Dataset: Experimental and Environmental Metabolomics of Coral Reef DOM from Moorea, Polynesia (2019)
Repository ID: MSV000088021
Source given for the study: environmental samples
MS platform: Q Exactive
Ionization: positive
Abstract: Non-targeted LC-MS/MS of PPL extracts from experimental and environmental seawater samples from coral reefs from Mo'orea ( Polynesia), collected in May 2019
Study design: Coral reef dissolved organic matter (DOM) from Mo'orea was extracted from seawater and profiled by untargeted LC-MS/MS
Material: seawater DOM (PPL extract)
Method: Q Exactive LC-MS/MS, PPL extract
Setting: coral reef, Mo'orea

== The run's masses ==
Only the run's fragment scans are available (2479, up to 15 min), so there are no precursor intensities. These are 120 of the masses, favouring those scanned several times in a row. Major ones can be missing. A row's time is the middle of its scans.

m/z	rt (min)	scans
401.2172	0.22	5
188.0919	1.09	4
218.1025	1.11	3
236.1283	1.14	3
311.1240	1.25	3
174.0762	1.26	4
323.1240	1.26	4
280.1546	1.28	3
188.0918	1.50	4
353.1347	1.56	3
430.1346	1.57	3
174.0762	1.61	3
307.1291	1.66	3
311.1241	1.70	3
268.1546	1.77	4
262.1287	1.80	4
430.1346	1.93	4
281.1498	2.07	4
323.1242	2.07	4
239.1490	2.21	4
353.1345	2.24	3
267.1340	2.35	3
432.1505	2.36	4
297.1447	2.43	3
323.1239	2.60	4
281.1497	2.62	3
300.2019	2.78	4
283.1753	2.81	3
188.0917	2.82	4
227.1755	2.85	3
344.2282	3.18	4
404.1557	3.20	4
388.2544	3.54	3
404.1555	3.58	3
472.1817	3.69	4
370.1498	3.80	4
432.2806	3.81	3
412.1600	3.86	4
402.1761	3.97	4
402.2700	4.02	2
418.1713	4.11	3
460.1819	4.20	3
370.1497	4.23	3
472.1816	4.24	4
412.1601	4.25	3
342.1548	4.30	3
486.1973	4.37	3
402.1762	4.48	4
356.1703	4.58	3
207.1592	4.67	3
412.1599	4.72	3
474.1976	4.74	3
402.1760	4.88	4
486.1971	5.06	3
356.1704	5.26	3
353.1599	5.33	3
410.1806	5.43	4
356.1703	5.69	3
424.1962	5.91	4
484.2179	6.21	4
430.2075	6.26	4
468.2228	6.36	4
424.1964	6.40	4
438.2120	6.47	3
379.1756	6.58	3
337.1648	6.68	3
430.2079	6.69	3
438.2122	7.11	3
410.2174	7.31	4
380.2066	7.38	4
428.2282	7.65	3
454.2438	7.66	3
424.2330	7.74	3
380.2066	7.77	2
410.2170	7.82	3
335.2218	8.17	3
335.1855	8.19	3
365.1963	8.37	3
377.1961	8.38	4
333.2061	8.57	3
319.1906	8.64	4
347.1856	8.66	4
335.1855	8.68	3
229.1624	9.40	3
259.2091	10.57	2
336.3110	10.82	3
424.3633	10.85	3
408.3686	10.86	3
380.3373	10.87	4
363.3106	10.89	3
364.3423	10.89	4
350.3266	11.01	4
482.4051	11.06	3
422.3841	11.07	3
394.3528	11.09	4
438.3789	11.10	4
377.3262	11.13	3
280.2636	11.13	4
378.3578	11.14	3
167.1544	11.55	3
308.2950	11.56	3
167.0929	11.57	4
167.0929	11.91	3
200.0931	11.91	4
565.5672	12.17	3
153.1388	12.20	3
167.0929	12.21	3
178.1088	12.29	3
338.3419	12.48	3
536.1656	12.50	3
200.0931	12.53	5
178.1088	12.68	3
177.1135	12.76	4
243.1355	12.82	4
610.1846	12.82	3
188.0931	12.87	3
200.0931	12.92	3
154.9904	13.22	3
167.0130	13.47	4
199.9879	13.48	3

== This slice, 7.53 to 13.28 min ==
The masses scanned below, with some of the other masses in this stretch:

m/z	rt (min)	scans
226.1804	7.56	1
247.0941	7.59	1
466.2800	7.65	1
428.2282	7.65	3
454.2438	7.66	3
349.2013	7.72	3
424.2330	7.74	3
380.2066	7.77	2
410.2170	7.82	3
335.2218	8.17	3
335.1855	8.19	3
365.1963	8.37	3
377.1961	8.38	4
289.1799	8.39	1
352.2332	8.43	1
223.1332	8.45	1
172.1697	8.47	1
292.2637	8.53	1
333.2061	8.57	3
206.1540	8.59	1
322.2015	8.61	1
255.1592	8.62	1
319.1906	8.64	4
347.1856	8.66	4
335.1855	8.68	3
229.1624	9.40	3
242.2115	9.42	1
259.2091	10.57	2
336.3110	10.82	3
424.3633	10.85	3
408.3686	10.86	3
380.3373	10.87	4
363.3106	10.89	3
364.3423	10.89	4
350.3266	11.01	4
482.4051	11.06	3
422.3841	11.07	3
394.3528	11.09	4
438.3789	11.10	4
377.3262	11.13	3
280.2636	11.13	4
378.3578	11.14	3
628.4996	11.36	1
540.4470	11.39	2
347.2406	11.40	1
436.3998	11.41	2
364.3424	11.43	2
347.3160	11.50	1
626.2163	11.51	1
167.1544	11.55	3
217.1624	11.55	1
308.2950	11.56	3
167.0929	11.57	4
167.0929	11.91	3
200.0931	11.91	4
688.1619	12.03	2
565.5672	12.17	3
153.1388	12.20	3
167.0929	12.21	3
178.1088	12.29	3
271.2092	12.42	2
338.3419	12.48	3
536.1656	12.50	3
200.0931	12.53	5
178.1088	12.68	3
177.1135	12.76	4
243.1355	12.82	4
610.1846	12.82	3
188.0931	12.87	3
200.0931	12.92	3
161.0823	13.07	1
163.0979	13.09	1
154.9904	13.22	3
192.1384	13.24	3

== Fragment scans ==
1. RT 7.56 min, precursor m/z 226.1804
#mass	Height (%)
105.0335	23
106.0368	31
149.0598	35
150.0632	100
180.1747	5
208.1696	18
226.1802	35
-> The ion is C13H24NO2+. This scan alone may not settle the call. Much of the strong signal is not assigned to this ion.

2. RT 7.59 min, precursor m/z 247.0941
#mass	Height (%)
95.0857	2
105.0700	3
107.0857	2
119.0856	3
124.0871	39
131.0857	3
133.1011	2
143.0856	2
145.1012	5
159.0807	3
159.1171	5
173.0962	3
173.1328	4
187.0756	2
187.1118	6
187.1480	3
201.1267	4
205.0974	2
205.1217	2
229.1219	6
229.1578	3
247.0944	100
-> C12H16NaO4+; most likely C12H16O4 as [M+Na]+. No structure assigned.

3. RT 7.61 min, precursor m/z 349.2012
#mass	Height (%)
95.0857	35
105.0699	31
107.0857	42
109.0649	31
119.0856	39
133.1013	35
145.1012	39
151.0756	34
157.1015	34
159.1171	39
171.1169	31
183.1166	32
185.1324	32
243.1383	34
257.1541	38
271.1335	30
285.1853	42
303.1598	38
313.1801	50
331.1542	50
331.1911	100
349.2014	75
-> C20H29O5+; most likely C20H28O5 as [M+H]+. No structure assigned. (p = 0.89).
Peak formulas, by exact mass: 95.0857 C7H11+; 105.0699 C8H9+; 107.0857 C8H11+; 109.0649 C7H9O+; 119.0856 C9H11+; 133.1013 C10H13+; 145.1012 C11H13+; 151.0756 C9H11O2+ (C11H18O3 lost); 157.1015 C12H13+ (C8H16O5 lost); 159.1171 C12H15+ (C8H14O5 lost); 171.1169 C13H15+ (C7H14O5 lost); 183.1166 C14H15+ (C6H14O5 lost); 185.1324 C14H17+ (C6H12O5 lost); 243.1383 C16H19O2+ (C4H10O3 lost); 257.1541 C17H21O2+ (C3H8O3 lost); 271.1335 C17H19O3+; 285.1853 C19H25O2+ (CH2O2 + H2O lost); 303.1598 C18H23O4+ (C2H6O lost); 313.1801 C20H25O3+ (2 H2O lost); 331.1911 C20H27O4+ (H2O lost); 349.2014 C20H29O5+ (precursor)

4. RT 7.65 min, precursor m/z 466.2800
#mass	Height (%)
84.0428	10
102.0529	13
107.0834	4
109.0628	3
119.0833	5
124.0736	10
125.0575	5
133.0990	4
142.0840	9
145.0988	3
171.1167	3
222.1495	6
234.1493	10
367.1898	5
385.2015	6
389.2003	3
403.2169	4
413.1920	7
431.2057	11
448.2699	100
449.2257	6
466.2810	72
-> The ion is C25H40NO7+. This scan alone may not settle the call. (p = 0.95).
Peak formulas, by exact mass: 222.1495 C13H20NO2+; 234.1493 C14H20NO2+; 367.1898 C23H27O4+; 385.2015 C23H29O5+; 448.2699 C25H38NO6+ (H2O lost); 466.2810 C25H40NO7+ (precursor)

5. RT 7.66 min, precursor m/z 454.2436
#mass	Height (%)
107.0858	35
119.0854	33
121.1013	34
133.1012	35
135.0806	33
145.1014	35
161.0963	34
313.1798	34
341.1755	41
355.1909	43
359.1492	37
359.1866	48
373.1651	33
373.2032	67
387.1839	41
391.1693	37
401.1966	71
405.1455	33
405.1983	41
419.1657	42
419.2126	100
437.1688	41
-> C23H36NO8+; most likely C23H32O8 as [M+NH4]+. No structure assigned. (p = 0.97).
Peak formulas, by exact mass: 107.0858 C8H11+; 119.0854 C9H11+; 121.1013 C9H13+; 133.1012 C10H13+; 135.0806 C9H11O+; 145.1014 C11H13+; 161.0963 C11H13O+; 313.1798 C20H25O3+; 341.1755 C21H25O4+; 355.1909 C22H27O4+; 359.1492 C20H23O6+; 359.1866 C21H27O5+; 373.1651 C21H25O6+; 401.1966 C23H29O6+ (2 H2O + NH3 lost)

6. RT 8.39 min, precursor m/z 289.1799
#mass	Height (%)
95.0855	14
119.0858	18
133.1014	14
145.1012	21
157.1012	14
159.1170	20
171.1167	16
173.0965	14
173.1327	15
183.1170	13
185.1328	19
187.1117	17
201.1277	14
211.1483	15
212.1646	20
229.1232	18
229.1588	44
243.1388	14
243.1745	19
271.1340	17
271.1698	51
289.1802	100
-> The ion is C18H25O3+. (p = 1.00).
Peak formulas, by exact mass: 95.0855 C7H11+ (C11H14O3 lost); 119.0858 C9H11+ (C9H14O3 lost); 133.1014 C10H13+ (C8H12O3 lost); 145.1012 C11H13+ (C7H12O3 lost); 157.1012 C12H13+ (C6H12O3 lost); 159.1170 C12H15+ (C6H10O3 lost); 171.1167 C13H15+ (C5H10O3 lost); 173.0965 C12H13O+ (C6H12O2 lost); 173.1327 C13H17+ (C5H8O3 lost); 183.1170 C14H15+ (C4H10O3 lost); 185.1328 C14H17+ (C4H8O3 lost); 187.1117 C13H15O+ (C5H10O2 lost); 201.1277 C14H17O+ (C4H8O2 lost); 211.1483 C16H19+ (C2H6O3 lost); 229.1232 C15H17O2+ (C3H8O lost); 229.1588 C16H21O+ (C2H4O2 lost); 243.1388 C16H19O2+ (C2H6O lost); 243.1745 C17H23O+ (CH2O2 lost); 271.1698 C18H23O2+ (H2O lost); 289.1802 C18H25O3+ (precursor)

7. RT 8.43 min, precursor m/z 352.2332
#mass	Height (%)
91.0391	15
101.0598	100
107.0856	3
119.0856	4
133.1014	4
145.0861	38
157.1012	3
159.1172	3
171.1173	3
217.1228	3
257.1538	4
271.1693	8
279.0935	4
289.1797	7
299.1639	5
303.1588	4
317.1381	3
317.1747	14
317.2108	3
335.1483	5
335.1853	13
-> C16H34NO7+; most likely C16H30O7 as [M+NH4]+. No structure assigned. (p = 0.96).
Peak formulas, by exact mass: 91.0391 C3H7O3+; 101.0598 C5H9O2+; 119.0856 C9H11+; 145.0861 C7H13O3+

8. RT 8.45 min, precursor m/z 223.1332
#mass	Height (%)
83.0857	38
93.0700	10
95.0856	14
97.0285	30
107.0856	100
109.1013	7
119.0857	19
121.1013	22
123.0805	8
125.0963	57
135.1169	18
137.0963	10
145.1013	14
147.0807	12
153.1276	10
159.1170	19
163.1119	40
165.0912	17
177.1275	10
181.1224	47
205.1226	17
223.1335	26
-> The ion is C13H19O3+. (p = 1.00).
Peak formulas, by exact mass: 83.0857 C6H11+ (C7H8O3 lost); 93.0700 C7H9+ (C6H10O3 lost); 95.0856 C7H11+ (C6H8O3 lost); 97.0285 C5H5O2+ (C8H14O lost); 107.0856 C8H11+ (C5H8O3 lost); 109.1013 C8H13+ (C5H6O3 lost); 119.0857 C9H11+ (C4H8O3 lost); 121.1013 C9H13+ (C4H6O3 lost); 123.0805 C8H11O+ (C5H8O2 lost); 125.0963 C8H13O+ (C5H6O2 lost); 135.1169 C10H15+ (C3H4O3 lost); 137.0963 C9H13O+ (C4H6O2 lost); 145.1013 C11H13+ (C2H6O3 lost); 147.0807 C10H11O+ (C3H8O2 lost); 153.1276 C10H17O+ (C3H2O2 lost); 159.1170 C12H15+ (CH2O2 + H2O lost); 163.1119 C11H15O+ (C2H4O2 lost); 165.0912 C10H13O2+ (C3H6O lost); 177.1275 C12H17O+ (CH2O2 lost); 181.1224 C11H17O2+ (C2H2O lost); 205.1226 C13H17O2+ (H2O lost); 223.1335 C13H19O3+ (precursor)

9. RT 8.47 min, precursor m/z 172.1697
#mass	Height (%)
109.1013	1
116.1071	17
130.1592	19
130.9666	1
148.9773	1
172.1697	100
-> C10H22NO+; most likely C10H21NO as [M+H]+. No structure assigned. (p = 0.98). Class: Carboxylic acids and derivatives.
Chance of each structure for C10H21NO [M+H]+: N,N-Dibutylacetamide, CCCCN(CCCC)C(C)=O: 0.17; not listed: 0.83
Peak formulas, by exact mass: 109.1013 C8H13+; 116.1071 C6H14NO+ (C4H8 lost); 130.1592 C8H20N+ (C2H2O lost); 172.1697 C10H22NO+ (precursor)

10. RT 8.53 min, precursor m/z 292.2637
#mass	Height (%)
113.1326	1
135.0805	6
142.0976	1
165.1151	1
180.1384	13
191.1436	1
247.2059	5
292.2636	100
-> C19H34NO+; most likely C19H33NO as [M+H]+. No structure assigned. (p = 0.98). Class: Benzene and substituted derivatives.
Peak formulas, by exact mass: 113.1326 C8H17+ (C11H17NO lost); 135.0805 C9H11O+ (C10H23N lost); 180.1384 C11H18NO+ (C8H16 lost); 191.1436 C13H19O+ (C6H15N lost); 247.2059 C17H27O+ (C2H7N lost); 292.2636 C19H34NO+ (precursor)

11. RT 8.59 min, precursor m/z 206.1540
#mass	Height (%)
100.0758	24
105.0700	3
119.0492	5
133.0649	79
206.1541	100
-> C13H20NO+; most likely C13H19NO as [M+H]+. No structure assigned. (p = 0.99). Class: Benzene and substituted derivatives.
Peak formulas, by exact mass: 100.0758 C5H10NO+ (C8H10 lost); 119.0492 C8H7O+ (C5H13N lost); 133.0649 C9H9O+ (C4H11N lost); 206.1541 C13H20NO+ (precursor)

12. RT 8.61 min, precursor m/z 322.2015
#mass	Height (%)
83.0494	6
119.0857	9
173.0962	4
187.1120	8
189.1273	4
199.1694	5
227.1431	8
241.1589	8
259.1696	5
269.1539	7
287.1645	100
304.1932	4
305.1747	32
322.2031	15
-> C18H28NO4+; most likely C18H24O4 as [M+NH4]+. No structure assigned. (p = 0.98).
Chance of each structure for C18H24O4 [M+NH4]+: CC1=CC(=O)C(C)(CCC(=O)O)C2C3CC4CC12CC4(C)O3: 0.14; CC(C=CC1(O)C(C)=C(C2CC2)C(=O)CC1(C)C)=CC(=O)O: 0.13; C=CCC1=C(C)C(O)(C=CC(C)=CC(=O)O)C(C)(C)CC1=O: 0.06; CC12CCC34CC3(CC(=O)O)C(=O)CCC4C1(C)CCC2=O: 0.06; not listed: 0.61
Peak formulas, by exact mass: 83.0494 C5H7O+; 119.0857 C9H11+; 187.1120 C13H15O+ (C5H13NO3 lost); 199.1694 C12H23O2+ (C6H5NO2 lost); 227.1431 C16H19O+; 241.1589 C17H21O+; 259.1696 C17H23O2+ (CH5NO2 lost); 269.1539 C18H21O2+ (2 H2O + NH3 lost); 287.1645 C18H23O3+ (H2O + NH3 lost); 305.1747 C18H25O4+ (NH3 lost); 322.2031 C18H28NO4+ (precursor)

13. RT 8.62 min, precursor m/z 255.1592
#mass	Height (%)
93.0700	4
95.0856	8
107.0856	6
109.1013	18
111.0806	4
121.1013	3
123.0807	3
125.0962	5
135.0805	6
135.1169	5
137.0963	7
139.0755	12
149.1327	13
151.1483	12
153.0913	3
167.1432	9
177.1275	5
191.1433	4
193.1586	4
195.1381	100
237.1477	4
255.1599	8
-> The ion is C14H23O4+. (p = 0.99).
Peak formulas, by exact mass: 95.0856 C7H11+ (C7H12O4 lost); 107.0856 C8H11+ (C6H12O4 lost); 109.1013 C8H13+ (C6H10O4 lost); 111.0806 C7H11O+ (C7H12O3 lost); 125.0962 C8H13O+ (C6H10O3 lost); 135.0805 C9H11O+ (C5H12O3 lost); 135.1169 C10H15+ (C4H8O4 lost); 137.0963 C9H13O+ (C5H10O3 lost); 139.0755 C8H11O2+ (C6H12O2 lost); 149.1327 C11H17+ (C3H6O4 lost); 151.1483 C11H19+ (C3H4O4 lost); 167.1432 C11H19O+ (C3H4O3 lost); 177.1275 C12H17O+ (C2H6O3 lost); 191.1433 C13H19O+ (CH2O2 + H2O lost); 193.1586 C13H21O+ (CH2O3 lost); 195.1381 C12H19O2+ (C2H4O2 lost); 255.1599 C14H23O4+ (precursor)

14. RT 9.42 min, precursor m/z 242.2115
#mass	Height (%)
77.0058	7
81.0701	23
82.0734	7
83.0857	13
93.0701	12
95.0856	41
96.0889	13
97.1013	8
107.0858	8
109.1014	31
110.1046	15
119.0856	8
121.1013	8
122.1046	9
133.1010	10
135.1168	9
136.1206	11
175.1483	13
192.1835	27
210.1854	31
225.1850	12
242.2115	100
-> C14H28NO2+; most likely C14H27NO2 as [M+H]+. No structure assigned. (p = 0.87).
Chance of each structure for C14H27NO2 [M+H]+: methyl (Z)-13-aminotridec-8-enoate, COC(=O)CCCCCCC=CCCCCN: 0.42; not listed: 0.58
Peak formulas, by exact mass: 81.0701 C6H9+ (C8H19NO2 lost); 83.0857 C6H11+ (C8H17NO2 lost); 93.0701 C7H9+; 95.0856 C7H11+ (C7H17NO2 lost); 97.1013 C7H13+ (C7H15NO2 lost); 107.0858 C8H11+; 109.1014 C8H13+ (C6H15NO2 lost); 119.0856 C9H11+; 121.1013 C9H13+; 133.1010 C10H13+; 175.1483 C13H19+; 210.1854 C13H24NO+ (CH4O lost); 225.1850 C14H25O2+ (NH3 lost); 242.2115 C14H28NO2+ (precursor)

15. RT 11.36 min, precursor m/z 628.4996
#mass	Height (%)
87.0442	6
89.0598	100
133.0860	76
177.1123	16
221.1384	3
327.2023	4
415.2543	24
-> Tentatively CCCCCCCCCCCCCCOCCOCCOCCOCCOCCOCCOCCOCCOCCO or a related isomer (C32H66O10, [M+NH4]+). (p = 0.66). Class: Organooxygen compounds.
Peak formulas, by exact mass: 87.0442 C4H7O2+; 89.0598 C4H9O2+; 133.0860 C6H13O3+; 177.1123 C8H17O4+; 415.2543 C18H39O10+

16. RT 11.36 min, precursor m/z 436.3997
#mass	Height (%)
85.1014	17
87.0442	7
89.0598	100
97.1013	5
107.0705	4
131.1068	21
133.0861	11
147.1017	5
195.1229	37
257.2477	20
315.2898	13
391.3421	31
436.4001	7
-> Tentatively 2-[2-[2-(2-hexadecoxyethoxy)ethoxy]ethoxy]ethanol, CCCCCCCCCCCCCCCCOCCOCCOCCOCCO or a related isomer (C24H50O5, [M+NH4]+). (p = 0.62). Class: Organooxygen compounds.
Peak formulas, by exact mass: 85.1014 C6H13+; 87.0442 C4H7O2+; 97.1013 C7H13+; 131.1068 C7H15O2+; 147.1017 C7H15O3+; 195.1229 C8H19O5+; 391.3421 C22H47O5+ (C2H7N lost); 436.4001 C24H54NO5+ (precursor)

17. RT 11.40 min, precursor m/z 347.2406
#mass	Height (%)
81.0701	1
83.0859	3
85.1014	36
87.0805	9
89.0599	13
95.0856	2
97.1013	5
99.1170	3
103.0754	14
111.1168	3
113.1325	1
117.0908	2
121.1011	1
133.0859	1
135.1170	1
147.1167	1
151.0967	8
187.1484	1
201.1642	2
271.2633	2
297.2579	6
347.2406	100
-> Low-mass fragments fit 151.0967 C6H15O4+, 117.0908 C6H13O2+, 111.1168 C8H15+, 103.0754 C5H11O2+, 99.1170 C7H15+, 97.1013 C7H13+, 95.0856 C7H11+, 89.0599 C4H9O2+, 87.0805 C5H11O+, 85.1014 C6H13+, 83.0859 C6H11+. Commonly read as 89.0599 (polyethylene glycol unit), though other structures fit.

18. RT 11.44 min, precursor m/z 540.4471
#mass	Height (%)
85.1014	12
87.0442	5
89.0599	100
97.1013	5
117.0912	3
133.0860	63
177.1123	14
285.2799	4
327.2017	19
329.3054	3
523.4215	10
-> Tentatively CCCCCCCCCCCCCCOCCOCCOCCOCCOCCOCCOCCO or a related isomer (C28H58O8, [M+NH4]+). (p = 0.59). Class: Organooxygen compounds.
Peak formulas, by exact mass: 85.1014 C6H13+; 87.0442 C4H7O2+; 97.1013 C7H13+; 285.2799 C18H37O2+; 327.2017 C14H31O8+; 523.4215 C28H59O8+ (NH3 lost)

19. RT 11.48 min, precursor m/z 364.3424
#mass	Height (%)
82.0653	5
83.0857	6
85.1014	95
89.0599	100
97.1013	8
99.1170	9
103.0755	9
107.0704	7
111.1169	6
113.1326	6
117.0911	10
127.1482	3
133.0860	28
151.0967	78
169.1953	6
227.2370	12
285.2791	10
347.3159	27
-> Tentatively 2-[2-(2-tetradecoxyethoxy)ethoxy]ethanol, CCCCCCCCCCCCCCOCCOCCOCCO or a related isomer (C20H42O4, [M+NH4]+). (p = 0.59). Class: Organooxygen compounds.
Peak formulas, by exact mass: 83.0857 C6H11+; 85.1014 C6H13+; 97.1013 C7H13+; 99.1170 C7H15+; 103.0755 C5H11O2+; 107.0704 C4H11O3+; 111.1169 C8H15+; 113.1326 C8H17+; 117.0911 C6H13O2+; 151.0967 C6H15O4+; 169.1953 C12H25+; 285.2791 C18H37O2+; 347.3159 C20H43O4+ (NH3 lost)

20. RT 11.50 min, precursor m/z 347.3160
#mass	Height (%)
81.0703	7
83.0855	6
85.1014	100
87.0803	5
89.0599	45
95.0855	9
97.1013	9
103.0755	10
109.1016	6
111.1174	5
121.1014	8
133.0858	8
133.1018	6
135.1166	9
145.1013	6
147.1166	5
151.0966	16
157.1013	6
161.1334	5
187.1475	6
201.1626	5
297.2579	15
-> Appears at about the same time as scan 19, and the two masses fit one molecule, C20H42O4, as [M+NH4]+ there and [M+H]+ here. So this ion is probably C20H43O4+.
Peak formulas, by exact mass: 81.0703 C6H9+; 83.0855 C6H11+; 85.1014 C6H13+; 87.0803 C5H11O+; 95.0855 C7H11+; 97.1013 C7H13+; 103.0755 C5H11O2+; 109.1016 C8H13+; 111.1174 C8H15+; 121.1014 C9H13+; 133.1018 C10H13+; 135.1166 C10H15+; 147.1166 C11H15+; 151.0966 C6H15O4+ (C14H28 lost); 161.1334 C12H17+

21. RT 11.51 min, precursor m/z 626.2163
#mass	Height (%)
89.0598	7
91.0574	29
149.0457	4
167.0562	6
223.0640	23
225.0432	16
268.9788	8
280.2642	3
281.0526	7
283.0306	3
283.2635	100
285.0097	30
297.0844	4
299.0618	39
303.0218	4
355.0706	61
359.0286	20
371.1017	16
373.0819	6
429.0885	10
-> Likely siloxane background ion. (p = 0.95)

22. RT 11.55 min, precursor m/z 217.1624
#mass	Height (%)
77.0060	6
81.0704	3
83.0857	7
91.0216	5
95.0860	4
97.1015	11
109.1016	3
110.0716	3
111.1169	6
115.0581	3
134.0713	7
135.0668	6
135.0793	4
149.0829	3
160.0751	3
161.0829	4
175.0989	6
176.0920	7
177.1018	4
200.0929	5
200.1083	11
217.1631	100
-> C12H25OS+; most likely C12H24OS as [M+H]+. No structure assigned.

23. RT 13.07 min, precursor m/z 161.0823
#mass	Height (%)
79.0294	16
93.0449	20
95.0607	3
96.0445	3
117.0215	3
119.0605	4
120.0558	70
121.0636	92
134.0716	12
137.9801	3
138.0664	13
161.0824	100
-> The ion is C8H9N4+. (p = 1.00).
Peak formulas, by exact mass: 79.0294 C4H3N2+ (C4H6N2 lost); 93.0449 C5H5N2+ (C3H4N2 lost); 120.0558 C6H6N3+ (C2H3N lost); 121.0636 C6H7N3+•; 134.0716 C7H8N3+ (HCN lost); 161.0824 C8H9N4+ (precursor)

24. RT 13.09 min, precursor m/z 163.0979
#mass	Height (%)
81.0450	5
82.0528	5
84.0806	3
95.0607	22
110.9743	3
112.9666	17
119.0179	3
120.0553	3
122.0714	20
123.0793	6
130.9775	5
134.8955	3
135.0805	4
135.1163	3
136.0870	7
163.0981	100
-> The ion is C8H11N4+. (p = 1.00).
Peak formulas, by exact mass: 81.0450 C4H5N2+ (C4H6N2 lost); 95.0607 C5H7N2+ (C3H4N2 lost); 120.0553 C6H6N3+ (C2H5N lost); 122.0714 C6H8N3+ (C2H3N lost); 123.0793 C6H9N3+•; 136.0870 C7H10N3+ (HCN lost); 163.0981 C8H11N4+ (precursor)

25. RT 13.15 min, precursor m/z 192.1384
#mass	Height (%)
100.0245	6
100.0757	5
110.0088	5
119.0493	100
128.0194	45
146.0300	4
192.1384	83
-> The ion is C12H18NO+. (p = 1.00). Class: Benzene and substituted derivatives.
Peak formulas, by exact mass: 100.0757 C5H10NO+ (C7H8 lost); 119.0493 C8H7O+ (C4H11N lost); 192.1384 C12H18NO+ (precursor)

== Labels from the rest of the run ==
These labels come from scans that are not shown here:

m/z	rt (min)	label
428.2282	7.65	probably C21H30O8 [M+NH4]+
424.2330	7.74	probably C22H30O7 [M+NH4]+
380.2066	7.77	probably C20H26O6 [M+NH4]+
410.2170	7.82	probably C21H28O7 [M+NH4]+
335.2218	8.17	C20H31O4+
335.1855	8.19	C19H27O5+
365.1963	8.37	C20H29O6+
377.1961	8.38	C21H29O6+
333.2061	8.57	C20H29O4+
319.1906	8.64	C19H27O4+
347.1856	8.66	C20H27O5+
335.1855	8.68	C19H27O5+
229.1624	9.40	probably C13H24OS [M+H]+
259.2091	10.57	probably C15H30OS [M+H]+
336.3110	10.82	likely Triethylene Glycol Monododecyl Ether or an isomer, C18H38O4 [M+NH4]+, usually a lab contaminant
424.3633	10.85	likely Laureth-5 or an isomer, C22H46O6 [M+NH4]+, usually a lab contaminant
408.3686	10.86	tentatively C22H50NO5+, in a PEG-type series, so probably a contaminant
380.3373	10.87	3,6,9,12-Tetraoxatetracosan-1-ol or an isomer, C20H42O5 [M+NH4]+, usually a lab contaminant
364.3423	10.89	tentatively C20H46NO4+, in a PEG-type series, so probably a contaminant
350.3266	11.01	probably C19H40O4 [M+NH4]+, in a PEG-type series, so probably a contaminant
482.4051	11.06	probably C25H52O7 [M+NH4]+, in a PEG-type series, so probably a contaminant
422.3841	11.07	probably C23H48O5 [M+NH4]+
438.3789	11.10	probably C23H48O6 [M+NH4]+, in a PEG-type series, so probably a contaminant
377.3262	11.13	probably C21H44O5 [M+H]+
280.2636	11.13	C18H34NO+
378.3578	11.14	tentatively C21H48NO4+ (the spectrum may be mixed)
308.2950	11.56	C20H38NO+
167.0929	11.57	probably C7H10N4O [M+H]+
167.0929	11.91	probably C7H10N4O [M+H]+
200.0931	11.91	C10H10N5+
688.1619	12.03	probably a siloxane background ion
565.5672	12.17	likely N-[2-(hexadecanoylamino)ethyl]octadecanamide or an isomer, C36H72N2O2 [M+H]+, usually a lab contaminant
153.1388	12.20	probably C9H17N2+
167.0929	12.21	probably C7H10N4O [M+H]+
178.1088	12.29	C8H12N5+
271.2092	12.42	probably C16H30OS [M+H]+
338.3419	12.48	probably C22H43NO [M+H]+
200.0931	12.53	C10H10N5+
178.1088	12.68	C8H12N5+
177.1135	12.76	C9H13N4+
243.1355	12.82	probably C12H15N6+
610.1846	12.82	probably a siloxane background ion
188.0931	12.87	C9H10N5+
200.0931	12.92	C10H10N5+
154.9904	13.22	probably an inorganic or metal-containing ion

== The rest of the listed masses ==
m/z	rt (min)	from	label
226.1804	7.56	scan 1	probably C13H24NO2+ (the spectrum may be mixed)
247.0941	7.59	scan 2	probably C12H16O4 [M+Na]+
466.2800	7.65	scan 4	probably C25H40NO7+
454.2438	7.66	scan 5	probably C23H32O8 [M+NH4]+
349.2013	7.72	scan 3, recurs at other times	probably C20H28O5 [M+H]+ (perhaps background, or a peak's tail)
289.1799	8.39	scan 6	C18H25O3+
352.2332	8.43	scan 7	probably C16H30O7 [M+NH4]+
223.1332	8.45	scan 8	C13H19O3+
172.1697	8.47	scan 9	probably C10H21NO [M+H]+
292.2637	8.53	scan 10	probably C19H33NO [M+H]+
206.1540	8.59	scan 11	probably C13H19NO [M+H]+
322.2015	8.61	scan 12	probably C18H24O4 [M+NH4]+
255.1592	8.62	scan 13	C14H23O4+
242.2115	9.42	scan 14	probably C14H27NO2 [M+H]+
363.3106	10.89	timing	probably [M+H]+ of the molecule that gives 380.3373 (3,6,9,12-Tetraoxatetracosan-1-ol or an isomer), usually a lab contaminant
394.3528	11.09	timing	probably [M+NH4]+ of the molecule that gives 377.3262 (C21H44O5)
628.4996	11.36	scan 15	tentatively CCCCCCCCCCCCCCOCCOCCOCCOCCOCCOCCOCCOCCOCCO or an isomer, C32H66O10 [M+NH4]+, usually a lab contaminant
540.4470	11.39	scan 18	tentatively CCCCCCCCCCCCCCOCCOCCOCCOCCOCCOCCOCCO or an isomer, C28H58O8 [M+NH4]+, usually a lab contaminant
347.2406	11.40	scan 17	unassigned
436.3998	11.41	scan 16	tentatively 2-[2-[2-(2-hexadecoxyethoxy)ethoxy]ethoxy]ethanol or an isomer, C24H50O5 [M+NH4]+, usually a lab contaminant
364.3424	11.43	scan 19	tentatively 2-[2-(2-tetradecoxyethoxy)ethoxy]ethanol or an isomer, C20H42O4 [M+NH4]+, usually a lab contaminant
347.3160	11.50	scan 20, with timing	probably [M+H]+ of the molecule that gives 364.3424 (tentatively 2-[2-(2-tetradecoxyethoxy)ethoxy]ethanol or an isomer), usually a lab contaminant
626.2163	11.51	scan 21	probably a siloxane background ion
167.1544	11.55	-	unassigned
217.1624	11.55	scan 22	probably C12H24OS [M+H]+
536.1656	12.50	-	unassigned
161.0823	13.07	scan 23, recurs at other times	C8H9N4+ (perhaps background, or a peak's tail)
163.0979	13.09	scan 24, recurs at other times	C8H11N4+ (perhaps background, or a peak's tail)
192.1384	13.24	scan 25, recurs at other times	C12H18NO+ (perhaps background, or a peak's tail)

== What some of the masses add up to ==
- At 10.87 min, 2 masses probably come from one molecule, 3,6,9,12-Tetraoxatetracosan-1-ol or an isomer (C20H42O5), usually a lab contaminant: 380.3373 [M+NH4]+ and 363.3106 [M+H]+.
- At 11.13 min, 2 masses probably come from one molecule, C21H44O5: 377.3262 [M+H]+ and 394.3528 [M+NH4]+.
- At 11.43 min, 2 masses probably come from one molecule, tentatively 2-[2-(2-tetradecoxyethoxy)ethoxy]ethanol or an isomer (C20H42O4), usually a lab contaminant: 364.3424 [M+NH4]+ and 347.3160 [M+H]+.